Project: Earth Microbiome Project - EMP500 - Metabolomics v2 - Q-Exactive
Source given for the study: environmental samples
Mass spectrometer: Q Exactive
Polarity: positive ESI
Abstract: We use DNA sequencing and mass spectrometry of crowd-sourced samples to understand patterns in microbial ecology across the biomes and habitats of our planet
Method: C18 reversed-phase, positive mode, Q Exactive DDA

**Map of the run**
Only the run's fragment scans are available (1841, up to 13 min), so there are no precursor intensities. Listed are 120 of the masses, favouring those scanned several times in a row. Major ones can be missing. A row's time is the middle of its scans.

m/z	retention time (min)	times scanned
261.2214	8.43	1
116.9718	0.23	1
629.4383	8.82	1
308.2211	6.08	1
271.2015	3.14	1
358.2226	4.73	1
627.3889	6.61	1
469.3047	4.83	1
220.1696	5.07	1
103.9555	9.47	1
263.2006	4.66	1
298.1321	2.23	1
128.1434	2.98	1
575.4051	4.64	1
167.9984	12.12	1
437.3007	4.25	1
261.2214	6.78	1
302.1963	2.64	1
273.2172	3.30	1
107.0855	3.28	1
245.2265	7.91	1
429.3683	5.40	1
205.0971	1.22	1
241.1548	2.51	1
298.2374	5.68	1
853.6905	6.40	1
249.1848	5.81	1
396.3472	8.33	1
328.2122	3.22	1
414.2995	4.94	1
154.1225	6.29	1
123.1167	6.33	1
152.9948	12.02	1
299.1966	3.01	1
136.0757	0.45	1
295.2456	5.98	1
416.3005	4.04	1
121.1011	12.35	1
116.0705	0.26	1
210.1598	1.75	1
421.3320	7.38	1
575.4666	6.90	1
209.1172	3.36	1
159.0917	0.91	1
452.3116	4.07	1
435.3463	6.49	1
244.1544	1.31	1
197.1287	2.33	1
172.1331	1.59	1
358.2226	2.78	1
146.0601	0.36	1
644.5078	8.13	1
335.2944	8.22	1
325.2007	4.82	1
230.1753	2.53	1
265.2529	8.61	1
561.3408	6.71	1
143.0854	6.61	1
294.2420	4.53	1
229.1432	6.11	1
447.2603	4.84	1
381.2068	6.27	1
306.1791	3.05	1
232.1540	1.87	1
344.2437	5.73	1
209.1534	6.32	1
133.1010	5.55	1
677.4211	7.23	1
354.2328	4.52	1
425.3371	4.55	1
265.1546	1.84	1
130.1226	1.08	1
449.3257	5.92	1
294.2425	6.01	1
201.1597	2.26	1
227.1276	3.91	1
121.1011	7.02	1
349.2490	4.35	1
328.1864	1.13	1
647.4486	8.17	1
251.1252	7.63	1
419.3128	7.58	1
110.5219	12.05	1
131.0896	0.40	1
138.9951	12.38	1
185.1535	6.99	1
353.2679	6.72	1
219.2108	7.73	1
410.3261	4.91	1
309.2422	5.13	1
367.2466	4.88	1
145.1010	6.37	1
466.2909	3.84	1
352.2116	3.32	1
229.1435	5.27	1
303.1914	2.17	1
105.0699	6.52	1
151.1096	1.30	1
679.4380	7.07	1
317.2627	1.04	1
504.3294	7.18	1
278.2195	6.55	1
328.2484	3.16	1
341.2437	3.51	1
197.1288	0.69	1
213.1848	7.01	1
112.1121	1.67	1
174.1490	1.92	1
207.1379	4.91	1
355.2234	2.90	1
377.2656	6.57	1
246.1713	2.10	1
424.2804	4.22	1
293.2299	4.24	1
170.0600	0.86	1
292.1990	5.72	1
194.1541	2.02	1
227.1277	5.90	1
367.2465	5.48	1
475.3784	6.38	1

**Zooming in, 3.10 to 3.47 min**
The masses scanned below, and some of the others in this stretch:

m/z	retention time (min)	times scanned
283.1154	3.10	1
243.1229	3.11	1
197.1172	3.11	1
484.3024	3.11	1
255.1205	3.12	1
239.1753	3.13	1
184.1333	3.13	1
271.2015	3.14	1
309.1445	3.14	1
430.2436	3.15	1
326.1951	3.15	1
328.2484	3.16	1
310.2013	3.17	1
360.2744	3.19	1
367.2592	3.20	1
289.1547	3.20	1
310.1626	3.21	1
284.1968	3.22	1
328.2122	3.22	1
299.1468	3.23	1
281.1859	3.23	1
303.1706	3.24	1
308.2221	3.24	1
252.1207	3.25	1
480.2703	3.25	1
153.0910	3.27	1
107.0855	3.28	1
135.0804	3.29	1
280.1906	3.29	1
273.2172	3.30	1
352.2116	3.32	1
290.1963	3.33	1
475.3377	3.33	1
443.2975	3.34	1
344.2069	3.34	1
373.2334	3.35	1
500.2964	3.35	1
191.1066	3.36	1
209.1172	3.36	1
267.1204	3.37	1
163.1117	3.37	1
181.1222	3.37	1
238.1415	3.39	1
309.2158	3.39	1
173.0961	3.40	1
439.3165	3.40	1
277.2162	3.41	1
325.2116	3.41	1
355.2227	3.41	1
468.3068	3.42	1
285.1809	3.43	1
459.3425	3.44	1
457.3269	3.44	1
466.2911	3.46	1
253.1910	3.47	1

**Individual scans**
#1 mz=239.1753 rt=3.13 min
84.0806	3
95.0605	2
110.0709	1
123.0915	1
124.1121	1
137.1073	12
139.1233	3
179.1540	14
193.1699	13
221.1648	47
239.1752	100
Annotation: Ion C13H23N2O2+, likely [M+H]+ of C13H22N2O2; structure open. Confidence 0.94.
Peak assignments: m/z 239.1752 C13H23N2O2+ (precursor); m/z 221.1648 C13H21N2O+ (H2O lost); m/z 193.1699 C12H21N2+ (CH2O2 lost); m/z 179.1540 C11H19N2+ (C2H4O2 lost); m/z 139.1233 C8H15N2+; m/z 137.1073 C8H13N2+; m/z 95.0605 C5H7N2+; m/z 84.0806 C5H10N+
Ranked candidates for C13H22N2O2 [M+H]+: 10-(1H-imidazol-5-yl)decanoic acid, O=C(O)CCCCCCCCCc1cnc[nH]1, p=46%; something else, p=54%

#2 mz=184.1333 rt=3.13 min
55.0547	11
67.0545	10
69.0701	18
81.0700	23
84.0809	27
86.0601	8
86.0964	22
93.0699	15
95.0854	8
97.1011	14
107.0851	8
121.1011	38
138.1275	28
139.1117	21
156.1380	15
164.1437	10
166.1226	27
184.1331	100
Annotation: Composition C10H18NO2+; not identified further. Confidence 1.00.
Peak assignments: m/z 184.1331 C10H18NO2+ (precursor); m/z 166.1226 C10H16NO+ (H2O lost); m/z 156.1380 C9H18NO+ (CO lost); m/z 139.1117 C9H15O+ (CH3NO lost); m/z 138.1275 C9H16N+ (CH2O2 lost); m/z 107.0851 C8H11+ (C2H7NO2 lost); m/z 97.1011 C7H13+ (C3H5NO2 lost); m/z 95.0854 C7H11+ (C3H7NO2 lost); m/z 93.0699 C7H9+ (C3H9NO2 lost); m/z 86.0964 C5H12N+ (C5H6O2 lost); m/z 86.0601 C4H8NO+ (C6H10O lost); m/z 84.0809 C5H10N+; m/z 81.0700 C6H9+; m/z 69.0701 C5H9+; m/z 67.0545 C5H7+; m/z 55.0547 C4H7+

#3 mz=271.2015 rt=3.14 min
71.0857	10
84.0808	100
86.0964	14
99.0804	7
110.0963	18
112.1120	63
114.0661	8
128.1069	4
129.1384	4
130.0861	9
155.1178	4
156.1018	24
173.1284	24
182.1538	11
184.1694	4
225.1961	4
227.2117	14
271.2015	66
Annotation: Ion C14H27N2O3+, likely [M+H]+ of C14H26N2O3; structure open. Confidence 0.77.
Peak assignments: m/z 271.2015 C14H27N2O3+ (precursor); m/z 227.2117 C13H27N2O+ (CO2 lost); m/z 182.1538 C11H20NO+ (C3H7NO2 lost); m/z 173.1284 C8H17N2O2+ (C6H10O lost); m/z 156.1018 C8H14NO2+; m/z 130.0861 C6H12NO2+; m/z 129.1384 C7H17N2+; m/z 112.1120 C7H14N+; m/z 110.0963 C7H12N+; m/z 99.0804 C6H11O+; m/z 86.0964 C5H12N+; m/z 84.0808 C5H10N+; m/z 71.0857 C5H11+

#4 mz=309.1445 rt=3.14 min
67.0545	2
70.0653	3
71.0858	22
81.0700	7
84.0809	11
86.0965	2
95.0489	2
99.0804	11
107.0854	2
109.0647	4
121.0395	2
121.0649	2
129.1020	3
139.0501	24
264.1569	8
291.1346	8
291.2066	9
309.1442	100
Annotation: Ion C15H21N2O5+, likely [M+H]+ of C15H20N2O5; structure open. Confidence 0.80.
Peak assignments: m/z 309.1442 C15H21N2O5+ (precursor); m/z 291.1346 C15H19N2O4+ (H2O lost); m/z 139.0501 C6H7N2O2+; m/z 129.1020 C6H13N2O+; m/z 121.0649 C8H9O+; m/z 121.0395 C6H5N2O+; m/z 109.0647 C7H9O+; m/z 107.0854 C8H11+; m/z 99.0804 C6H11O+; m/z 95.0489 C6H7O+; m/z 86.0965 C5H12N+; m/z 84.0809 C5H10N+; m/z 81.0700 C6H9+; m/z 71.0858 C5H11+; m/z 70.0653 C4H8N+; m/z 67.0545 C5H7+

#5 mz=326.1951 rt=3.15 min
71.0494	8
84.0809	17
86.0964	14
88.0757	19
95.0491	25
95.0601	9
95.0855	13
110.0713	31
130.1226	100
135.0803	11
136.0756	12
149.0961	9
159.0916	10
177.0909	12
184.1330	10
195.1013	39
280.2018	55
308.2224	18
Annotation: Fragments with one fitting formula: 159.0916 C10H11N2+, 149.0961 C10H13O+, 136.0756 C8H10NO+, 135.0803 C9H11O+, 130.1226 C7H16NO+, 110.0713 C5H8N3+, 95.0855 C7H11+, 95.0601 C5H7N2+, 95.0491 C6H7O+, 88.0757 C4H10NO+, 86.0964 C5H12N+, 84.0809 C5H10N+, 71.0494 C4H7O+. Commonly read as 110.0713 (histidine immonium), 84.0809 (lysine or pipecolate immonium), though other structures fit. No formula scored well. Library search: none.

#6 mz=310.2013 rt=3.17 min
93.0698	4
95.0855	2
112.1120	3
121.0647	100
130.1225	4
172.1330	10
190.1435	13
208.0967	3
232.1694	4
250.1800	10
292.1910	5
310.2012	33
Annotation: Ion C17H28NO4+, likely [M+H]+ of C17H27NO4; structure open. Confidence 0.99.
Peak assignments: m/z 310.2012 C17H28NO4+ (precursor); m/z 292.1910 C17H26NO3+ (H2O lost); m/z 250.1800 C15H24NO2+ (C2H4O2 lost); m/z 190.1435 C9H20NO3+; m/z 172.1330 C9H18NO2+; m/z 130.1225 C7H16NO+; m/z 121.0647 C8H9O+; m/z 93.0698 C7H9+

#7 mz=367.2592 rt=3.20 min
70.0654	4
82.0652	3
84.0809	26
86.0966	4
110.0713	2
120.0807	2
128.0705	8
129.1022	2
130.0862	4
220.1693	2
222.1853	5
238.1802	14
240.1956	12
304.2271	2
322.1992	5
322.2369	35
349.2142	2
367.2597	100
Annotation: Composition C20H35N2O4+; not identified further. Confidence 0.91.
Peak assignments: m/z 367.2597 C20H35N2O4+ (precursor); m/z 322.2369 C19H32NO3+ (CH3NO lost); m/z 304.2271 C19H30NO2+ (CH5NO2 lost); m/z 240.1956 C14H26NO2+; m/z 238.1802 C14H24NO2+; m/z 222.1853 C14H24NO+; m/z 220.1693 C14H22NO+; m/z 130.0862 C6H12NO2+; m/z 129.1022 C6H13N2O+; m/z 128.0705 C6H10NO2+; m/z 120.0807 C8H10N+; m/z 86.0966 C5H12N+; m/z 84.0809 C5H10N+; m/z 82.0652 C5H8N+; m/z 70.0654 C4H8N+

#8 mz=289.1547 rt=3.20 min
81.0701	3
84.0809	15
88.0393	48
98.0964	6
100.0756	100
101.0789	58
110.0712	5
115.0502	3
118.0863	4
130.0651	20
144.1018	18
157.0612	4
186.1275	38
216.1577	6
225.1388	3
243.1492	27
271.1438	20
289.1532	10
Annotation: Ion C16H21N2O3+, likely [M+H]+ of C16H20N2O3; structure open. Confidence 0.83.
Peak assignments: m/z 289.1532 C16H21N2O3+ (precursor); m/z 271.1438 C16H19N2O2+ (H2O lost); m/z 243.1492 C15H19N2O+ (CH2O2 lost); m/z 186.1275 C13H16N+; m/z 144.1018 C7H14NO2+; m/z 130.0651 C9H8N+; m/z 118.0863 C5H12NO2+; m/z 100.0756 C5H10NO+; m/z 98.0964 C6H12N+; m/z 88.0393 C3H6NO2+; m/z 84.0809 C5H10N+

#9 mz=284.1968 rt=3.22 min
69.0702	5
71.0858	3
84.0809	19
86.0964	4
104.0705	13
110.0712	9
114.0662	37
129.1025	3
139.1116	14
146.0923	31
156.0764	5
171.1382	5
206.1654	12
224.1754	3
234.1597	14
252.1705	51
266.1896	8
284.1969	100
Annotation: Ion C14H26N3O3+, likely [M+H]+ of C14H25N3O3; structure open. Confidence 0.91.
Peak assignments: m/z 284.1969 C14H26N3O3+ (precursor); m/z 252.1705 C13H22N3O2+ (CH4O lost); m/z 234.1597 C13H20N3O+; m/z 224.1754 C12H22N3O+ (C2H4O2 lost); m/z 206.1654 C12H20N3+ (C2H6O3 lost); m/z 171.1382 C10H19O2+; m/z 156.0764 C6H10N3O2+; m/z 146.0923 C5H12N3O2+; m/z 139.1116 C9H15O+; m/z 129.1025 C6H13N2O+; m/z 114.0662 C4H8N3O+; m/z 110.0712 C5H8N3+; m/z 104.0705 C4H10NO2+; m/z 86.0964 C5H12N+; m/z 84.0809 C5H10N+; m/z 71.0858 C5H11+; m/z 69.0702 C5H9+

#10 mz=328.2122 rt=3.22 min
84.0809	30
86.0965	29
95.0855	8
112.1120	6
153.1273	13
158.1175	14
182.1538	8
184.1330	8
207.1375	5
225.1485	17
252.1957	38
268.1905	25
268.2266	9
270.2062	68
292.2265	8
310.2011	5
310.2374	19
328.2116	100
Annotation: Best ion formula, uncertain: C17H30NO5+. Confidence 0.85.
Peak assignments: m/z 328.2116 C17H30NO5+ (precursor); m/z 310.2011 C17H28NO4+ (H2O lost); m/z 270.2062 C15H28NO3+ (C2H2O2 lost); m/z 268.1905 C15H26NO3+ (C2H4O2 lost); m/z 252.1957 C15H26NO2+ (C2H4O3 lost); m/z 225.1485 C13H21O3+; m/z 207.1375 C13H19O2+; m/z 184.1330 C10H18NO2+; m/z 182.1538 C11H20NO+; m/z 158.1175 C8H16NO2+; m/z 153.1273 C10H17O+; m/z 112.1120 C7H14N+; m/z 95.0855 C7H11+; m/z 86.0965 C5H12N+; m/z 84.0809 C5H10N+

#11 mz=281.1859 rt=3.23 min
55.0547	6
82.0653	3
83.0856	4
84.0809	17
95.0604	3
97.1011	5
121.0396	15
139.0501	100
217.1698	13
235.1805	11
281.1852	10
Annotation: Composition C15H25N2O3+; not identified further. Confidence 0.98.
Peak assignments: m/z 281.1852 C15H25N2O3+ (precursor); m/z 235.1805 C14H23N2O+ (CH2O2 lost); m/z 217.1698 C14H21N2+ (CH2O2 + H2O lost); m/z 139.0501 C6H7N2O2+; m/z 121.0396 C6H5N2O+; m/z 97.1011 C7H13+; m/z 84.0809 C5H10N+; m/z 55.0547 C4H7+

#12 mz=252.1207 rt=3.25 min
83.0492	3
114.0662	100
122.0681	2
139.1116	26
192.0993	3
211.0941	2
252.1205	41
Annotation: Best ion formula, uncertain: C11H19NNaO4+. Another ion of the same compound would help confirm this.

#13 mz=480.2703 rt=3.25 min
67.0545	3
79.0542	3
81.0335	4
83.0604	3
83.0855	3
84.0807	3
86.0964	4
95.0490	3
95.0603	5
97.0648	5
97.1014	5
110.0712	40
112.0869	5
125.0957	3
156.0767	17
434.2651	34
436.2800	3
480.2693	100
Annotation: Best ion formula, uncertain: C24H38N3O7+. Confidence 0.60.
Peak assignments: m/z 480.2693 C24H38N3O7+ (precursor); m/z 436.2800 C23H38N3O5+ (CO2 lost); m/z 434.2651 C23H36N3O5+ (CH2O2 lost); m/z 156.0767 C6H10N3O2+; m/z 125.0957 C8H13O+; m/z 112.0869 C5H10N3+; m/z 110.0712 C5H8N3+; m/z 97.1014 C7H13+; m/z 97.0648 C6H9O+; m/z 95.0603 C5H7N2+; m/z 95.0490 C6H7O+; m/z 86.0964 C5H12N+; m/z 84.0807 C5H10N+; m/z 83.0855 C6H11+; m/z 83.0604 C4H7N2+; m/z 81.0335 C5H5O+; m/z 79.0542 C6H7+; m/z 67.0545 C5H7+

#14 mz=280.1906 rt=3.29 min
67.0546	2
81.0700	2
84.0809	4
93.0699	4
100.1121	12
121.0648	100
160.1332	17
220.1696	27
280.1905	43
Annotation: Ion C16H26NO3+, likely [M+H]+ of C16H25NO3; structure open. Confidence 0.90.
Peak assignments: m/z 280.1905 C16H26NO3+ (precursor); m/z 220.1696 C14H22NO+ (C2H4O2 lost); m/z 160.1332 C8H18NO2+; m/z 121.0648 C8H9O+; m/z 100.1121 C6H14N+; m/z 93.0699 C7H9+

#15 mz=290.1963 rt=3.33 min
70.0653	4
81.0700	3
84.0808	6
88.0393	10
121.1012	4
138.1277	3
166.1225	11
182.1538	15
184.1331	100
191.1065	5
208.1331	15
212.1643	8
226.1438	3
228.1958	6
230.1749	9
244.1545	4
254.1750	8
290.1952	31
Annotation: Ion C14H28NO5+, likely [M+H]+ of C14H27NO5; structure open. Confidence 0.98.
Peak assignments: m/z 290.1952 C14H28NO5+ (precursor); m/z 254.1750 C14H24NO3+ (2 H2O lost); m/z 244.1545 C12H22NO4+ (C2H6O lost); m/z 230.1749 C12H24NO3+ (C2H4O2 lost); m/z 228.1958 C13H26NO2+ (CH2O3 lost); m/z 212.1643 C12H22NO2+ (C2H6O3 lost); m/z 208.1331 C12H18NO2+; m/z 191.1065 C12H15O2+; m/z 184.1331 C10H18NO2+; m/z 182.1538 C11H20NO+; m/z 88.0393 C3H6NO2+; m/z 84.0808 C5H10N+; m/z 70.0653 C4H8N+

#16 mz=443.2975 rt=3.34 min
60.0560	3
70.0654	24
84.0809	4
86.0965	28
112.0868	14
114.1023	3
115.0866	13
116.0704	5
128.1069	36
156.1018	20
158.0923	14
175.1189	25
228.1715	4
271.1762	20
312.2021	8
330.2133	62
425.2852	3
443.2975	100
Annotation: Ion C20H39N6O5+, likely [M+H]+ of C20H38N6O5; structure open. Confidence 0.99.
Peak assignments: m/z 443.2975 C20H39N6O5+ (precursor); m/z 330.2133 C14H28N5O4+; m/z 312.2021 C14H26N5O3+; m/z 271.1762 C12H23N4O3+; m/z 228.1715 C11H22N3O2+; m/z 175.1189 C6H15N4O2+; m/z 158.0923 C6H12N3O2+; m/z 156.1018 C8H14NO2+; m/z 128.1069 C7H14NO+; m/z 116.0704 C5H10NO2+; m/z 115.0866 C5H11N2O+; m/z 114.1023 C5H12N3+; m/z 112.0868 C5H10N3+; m/z 86.0965 C5H12N+; m/z 84.0809 C5H10N+; m/z 70.0654 C4H8N+

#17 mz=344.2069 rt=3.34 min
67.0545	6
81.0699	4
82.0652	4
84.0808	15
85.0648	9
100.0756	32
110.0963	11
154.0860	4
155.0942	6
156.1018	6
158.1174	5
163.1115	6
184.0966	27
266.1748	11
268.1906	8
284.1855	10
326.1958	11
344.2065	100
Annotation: Best ion formula, uncertain: C17H30NO6+. Confidence 0.78.
Peak assignments: m/z 344.2065 C17H30NO6+ (precursor); m/z 326.1958 C17H28NO5+ (H2O lost); m/z 284.1855 C15H26NO4+ (C2H4O2 lost); m/z 268.1906 C15H26NO3+ (C2H4O3 lost); m/z 266.1748 C15H24NO3+ (C2H6O3 lost); m/z 184.0966 C9H14NO3+; m/z 163.1115 C11H15O+; m/z 158.1174 C8H16NO2+; m/z 156.1018 C8H14NO2+; m/z 154.0860 C8H12NO2+; m/z 110.0963 C7H12N+; m/z 100.0756 C5H10NO+; m/z 85.0648 C5H9O+; m/z 84.0808 C5H10N+; m/z 82.0652 C5H8N+; m/z 81.0699 C6H9+; m/z 67.0545 C5H7+

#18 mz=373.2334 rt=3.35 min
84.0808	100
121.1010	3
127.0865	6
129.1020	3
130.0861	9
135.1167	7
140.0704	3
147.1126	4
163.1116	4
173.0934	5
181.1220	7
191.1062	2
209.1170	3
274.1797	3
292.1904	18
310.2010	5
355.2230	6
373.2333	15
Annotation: Ion C18H33N2O6+, likely [M+H]+ of C18H32N2O6; structure open. Confidence 0.97.
Peak assignments: m/z 373.2333 C18H33N2O6+ (precursor); m/z 355.2230 C18H31N2O5+ (H2O lost); m/z 310.2010 C17H28NO4+ (CH5NO2 lost); m/z 292.1904 C17H26NO3+; m/z 181.1220 C11H17O2+; m/z 163.1116 C11H15O+; m/z 147.1126 C6H15N2O2+; m/z 135.1167 C10H15+; m/z 130.0861 C6H12NO2+; m/z 127.0865 C6H11N2O+; m/z 84.0808 C5H10N+

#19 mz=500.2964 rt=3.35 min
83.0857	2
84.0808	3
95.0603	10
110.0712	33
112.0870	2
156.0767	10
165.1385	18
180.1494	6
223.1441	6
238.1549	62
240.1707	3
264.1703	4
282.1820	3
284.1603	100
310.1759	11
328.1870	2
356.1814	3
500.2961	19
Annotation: Candidate ion formulas, none certain: C24H42N3O8+, score 0.50. Top candidate: [M+H]+ of C24H41N3O8. Assuming C24H42N3O8+: assigned ions: 310.1759 C15H24N3O4+, 284.1603 C13H22N3O4+, 238.1549 C12H20N3O2+, 223.1441 C12H19N2O2+, 180.1494 C10H18N3+, 165.1385 C10H17N2+, 156.0767 C6H10N3O2+, 110.0712 C5H8N3+, 95.0603 C5H7N2+. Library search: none.

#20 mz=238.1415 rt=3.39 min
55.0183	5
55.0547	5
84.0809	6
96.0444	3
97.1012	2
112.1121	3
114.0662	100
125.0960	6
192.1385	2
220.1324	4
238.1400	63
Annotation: Composition C11H21NNaO3+; not identified further. Another ion of the same compound would help confirm this.

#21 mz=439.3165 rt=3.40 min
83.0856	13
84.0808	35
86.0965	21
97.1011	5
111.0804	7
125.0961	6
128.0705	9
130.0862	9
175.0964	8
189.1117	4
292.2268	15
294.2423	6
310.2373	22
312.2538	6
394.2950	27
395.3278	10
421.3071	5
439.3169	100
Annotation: Best ion formula, uncertain: C24H43N2O5+. Confidence 0.80.
Peak assignments: m/z 439.3169 C24H43N2O5+ (precursor); m/z 421.3071 C24H41N2O4+ (H2O lost); m/z 395.3278 C23H43N2O3+ (CO2 lost); m/z 394.2950 C23H40NO4+ (CH3NO lost); m/z 312.2538 C18H34NO3+; m/z 310.2373 C18H32NO3+; m/z 294.2423 C18H32NO2+; m/z 292.2268 C18H30NO2+; m/z 189.1117 C9H17O4+; m/z 175.0964 C8H15O4+; m/z 130.0862 C6H12NO2+; m/z 128.0705 C6H10NO2+; m/z 125.0961 C8H13O+; m/z 111.0804 C7H11O+; m/z 97.1011 C7H13+; m/z 86.0965 C5H12N+; m/z 84.0808 C5H10N+; m/z 83.0856 C6H11+

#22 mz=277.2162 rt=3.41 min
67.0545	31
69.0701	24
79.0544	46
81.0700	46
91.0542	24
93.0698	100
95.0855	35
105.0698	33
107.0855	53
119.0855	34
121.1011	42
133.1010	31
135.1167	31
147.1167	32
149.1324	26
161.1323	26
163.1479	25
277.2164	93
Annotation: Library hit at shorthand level: FA 18:3;O | C18H30O3 | [M+H-H2O]+.
Peak assignments: m/z 277.2164 C18H29O2+ (precursor); m/z 163.1479 C12H19+; m/z 161.1323 C12H17+; m/z 149.1324 C11H17+; m/z 147.1167 C11H15+; m/z 135.1167 C10H15+; m/z 119.0855 C9H11+; m/z 107.0855 C8H11+; m/z 105.0698 C8H9+; m/z 95.0855 C7H11+; m/z 93.0698 C7H9+; m/z 91.0542 C7H7+; m/z 81.0700 C6H9+; m/z 79.0544 C6H7+; m/z 69.0701 C5H9+; m/z 67.0545 C5H7+

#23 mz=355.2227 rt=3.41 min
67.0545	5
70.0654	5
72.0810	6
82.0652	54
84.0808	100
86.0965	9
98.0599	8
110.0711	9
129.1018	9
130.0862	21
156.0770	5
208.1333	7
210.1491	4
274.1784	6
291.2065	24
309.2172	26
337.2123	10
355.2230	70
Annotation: Elutes with scan 18, and together they fit one molecule, C18H32N2O6, as [M+H]+ there and [M+H-H2O]+ here. So this ion is probably C18H31N2O5+.
Peak assignments: m/z 355.2230 C18H31N2O5+ (precursor); m/z 337.2123 C18H29N2O4+ (H2O lost); m/z 309.2172 C17H29N2O3+ (CH2O2 lost); m/z 291.2065 C17H27N2O2+ (CH2O2 + H2O lost); m/z 210.1491 C12H20NO2+; m/z 208.1333 C12H18NO2+; m/z 130.0862 C6H12NO2+; m/z 129.1018 C6H13N2O+; m/z 98.0599 C5H8NO+; m/z 86.0965 C5H12N+; m/z 84.0808 C5H10N+; m/z 82.0652 C5H8N+; m/z 72.0810 C4H10N+; m/z 70.0654 C4H8N+; m/z 67.0545 C5H7+

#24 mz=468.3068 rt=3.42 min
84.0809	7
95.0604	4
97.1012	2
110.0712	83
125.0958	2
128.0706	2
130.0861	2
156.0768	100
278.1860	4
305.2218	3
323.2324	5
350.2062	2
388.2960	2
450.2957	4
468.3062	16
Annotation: Ion C24H42N3O6+, likely [M+H]+ of C24H41N3O6; structure open. Confidence 0.95.
Peak assignments: m/z 468.3062 C24H42N3O6+ (precursor); m/z 323.2324 C18H31N2O3+; m/z 156.0768 C6H10N3O2+; m/z 110.0712 C5H8N3+; m/z 95.0604 C5H7N2+; m/z 84.0809 C5H10N+

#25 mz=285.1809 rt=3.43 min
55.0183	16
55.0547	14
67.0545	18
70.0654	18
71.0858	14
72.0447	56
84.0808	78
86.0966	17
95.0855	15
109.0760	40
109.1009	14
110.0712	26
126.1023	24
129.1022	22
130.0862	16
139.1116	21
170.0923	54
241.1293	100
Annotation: Best ion formula, uncertain: C14H25N2O4+. Another ion of the same compound would help confirm this. Confidence 0.67.
Peak assignments: m/z 139.1116 C9H15O+; m/z 130.0862 C6H12NO2+; m/z 129.1022 C6H13N2O+; m/z 109.1009 C8H13+; m/z 109.0760 C6H9N2+; m/z 95.0855 C7H11+; m/z 86.0966 C5H12N+; m/z 84.0808 C5H10N+; m/z 72.0447 C3H6NO+; m/z 71.0858 C5H11+; m/z 70.0654 C4H8N+; m/z 67.0545 C5H7+; m/z 55.0547 C4H7+; m/z 55.0183 C3H3O+

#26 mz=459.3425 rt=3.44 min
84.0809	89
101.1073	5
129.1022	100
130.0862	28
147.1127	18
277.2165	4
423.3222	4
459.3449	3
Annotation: Ion C24H47N2O6+, likely [M+H]+ of C24H46N2O6; structure open. Confidence 0.97.
Peak assignments: m/z 459.3449 C24H47N2O6+ (precursor); m/z 423.3222 C24H43N2O4+ (2 H2O lost); m/z 147.1127 C6H15N2O2+; m/z 130.0862 C6H12NO2+; m/z 129.1022 C6H13N2O+; m/z 101.1073 C5H13N2+; m/z 84.0809 C5H10N+

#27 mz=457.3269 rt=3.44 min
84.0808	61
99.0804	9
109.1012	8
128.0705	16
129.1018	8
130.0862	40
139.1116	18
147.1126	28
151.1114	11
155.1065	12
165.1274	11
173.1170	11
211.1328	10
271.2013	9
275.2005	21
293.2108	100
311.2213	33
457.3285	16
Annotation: Best ion formula, uncertain: C24H45N2O6+. Another ion of the same compound would help confirm this. Confidence 0.78.
Peak assignments: m/z 457.3285 C24H45N2O6+ (precursor); m/z 311.2213 C18H31O4+; m/z 293.2108 C18H29O3+; m/z 271.2013 C14H27N2O3+; m/z 211.1328 C12H19O3+; m/z 173.1170 C9H17O3+; m/z 165.1274 C11H17O+; m/z 155.1065 C9H15O2+; m/z 151.1114 C10H15O+; m/z 147.1126 C6H15N2O2+; m/z 139.1116 C9H15O+; m/z 130.0862 C6H12NO2+; m/z 129.1018 C6H13N2O+; m/z 128.0705 C6H10NO2+; m/z 109.1012 C8H13+; m/z 99.0804 C6H11O+; m/z 84.0808 C5H10N+

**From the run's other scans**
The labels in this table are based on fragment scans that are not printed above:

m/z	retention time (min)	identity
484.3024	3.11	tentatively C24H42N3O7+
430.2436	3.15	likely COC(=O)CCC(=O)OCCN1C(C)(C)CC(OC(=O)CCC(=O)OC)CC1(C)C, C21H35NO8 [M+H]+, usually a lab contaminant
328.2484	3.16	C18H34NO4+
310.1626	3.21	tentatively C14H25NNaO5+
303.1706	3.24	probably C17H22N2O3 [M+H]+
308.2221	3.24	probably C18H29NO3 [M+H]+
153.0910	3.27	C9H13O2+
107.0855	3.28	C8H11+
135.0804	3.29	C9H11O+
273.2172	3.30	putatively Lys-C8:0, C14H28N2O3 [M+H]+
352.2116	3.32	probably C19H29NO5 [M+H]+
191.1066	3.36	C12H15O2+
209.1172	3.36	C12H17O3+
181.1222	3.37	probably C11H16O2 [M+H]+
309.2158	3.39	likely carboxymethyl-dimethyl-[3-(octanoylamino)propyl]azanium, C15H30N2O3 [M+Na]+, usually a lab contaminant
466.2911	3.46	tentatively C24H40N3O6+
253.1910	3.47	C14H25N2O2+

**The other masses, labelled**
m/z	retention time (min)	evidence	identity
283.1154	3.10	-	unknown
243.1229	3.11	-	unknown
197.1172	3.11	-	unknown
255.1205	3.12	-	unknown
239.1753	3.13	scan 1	probably C13H22N2O2 [M+H]+
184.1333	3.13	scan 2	C10H18NO2+
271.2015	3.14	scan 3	probably C14H26N2O3 [M+H]+
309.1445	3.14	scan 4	probably C15H20N2O5 [M+H]+
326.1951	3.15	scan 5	unknown
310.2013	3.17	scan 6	probably C17H27NO4 [M+H]+
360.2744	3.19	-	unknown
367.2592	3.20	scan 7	C20H35N2O4+
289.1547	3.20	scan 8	probably C16H20N2O3 [M+H]+
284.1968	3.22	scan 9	probably C14H25N3O3 [M+H]+
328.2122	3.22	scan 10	tentatively C17H30NO5+
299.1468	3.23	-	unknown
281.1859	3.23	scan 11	C15H25N2O3+
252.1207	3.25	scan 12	tentatively C11H19NNaO4+
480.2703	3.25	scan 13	tentatively C24H38N3O7+
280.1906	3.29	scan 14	probably C16H25NO3 [M+H]+
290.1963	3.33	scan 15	probably C14H27NO5 [M+H]+
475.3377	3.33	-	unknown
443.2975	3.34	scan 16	probably C20H38N6O5 [M+H]+
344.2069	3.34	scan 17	tentatively C17H30NO6+
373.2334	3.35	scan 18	probably C18H32N2O6 [M+H]+
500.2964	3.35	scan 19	unknown
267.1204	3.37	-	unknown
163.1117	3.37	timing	probably [M+H-H2O]+ of the molecule that gives 181.1222 (C11H16O2)
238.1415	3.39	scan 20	probably C11H21NNaO3+
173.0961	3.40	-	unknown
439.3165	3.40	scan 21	tentatively C24H43N2O5+
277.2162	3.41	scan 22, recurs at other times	putatively FA 18:3;O, C18H30O3 [M+H-H2O]+ (perhaps background, or a peak's tail)
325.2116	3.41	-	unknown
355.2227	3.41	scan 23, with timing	probably [M+H-H2O]+ of the molecule that gives 373.2334 (C18H32N2O6)
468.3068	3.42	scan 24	probably C24H41N3O6 [M+H]+
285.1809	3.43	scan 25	tentatively C14H25N2O4+
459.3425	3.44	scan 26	probably C24H46N2O6 [M+H]+
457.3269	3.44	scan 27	tentatively C24H45N2O6+

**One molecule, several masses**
- At 3.35 min, 2 masses probably come from one molecule, C18H32N2O6: 373.2334 [M+H]+ and 355.2227 [M+H-H2O]+.
- At 3.37 min, 2 masses probably come from one molecule, C11H16O2: 181.1222 [M+H]+ and 163.1117 [M+H-H2O]+.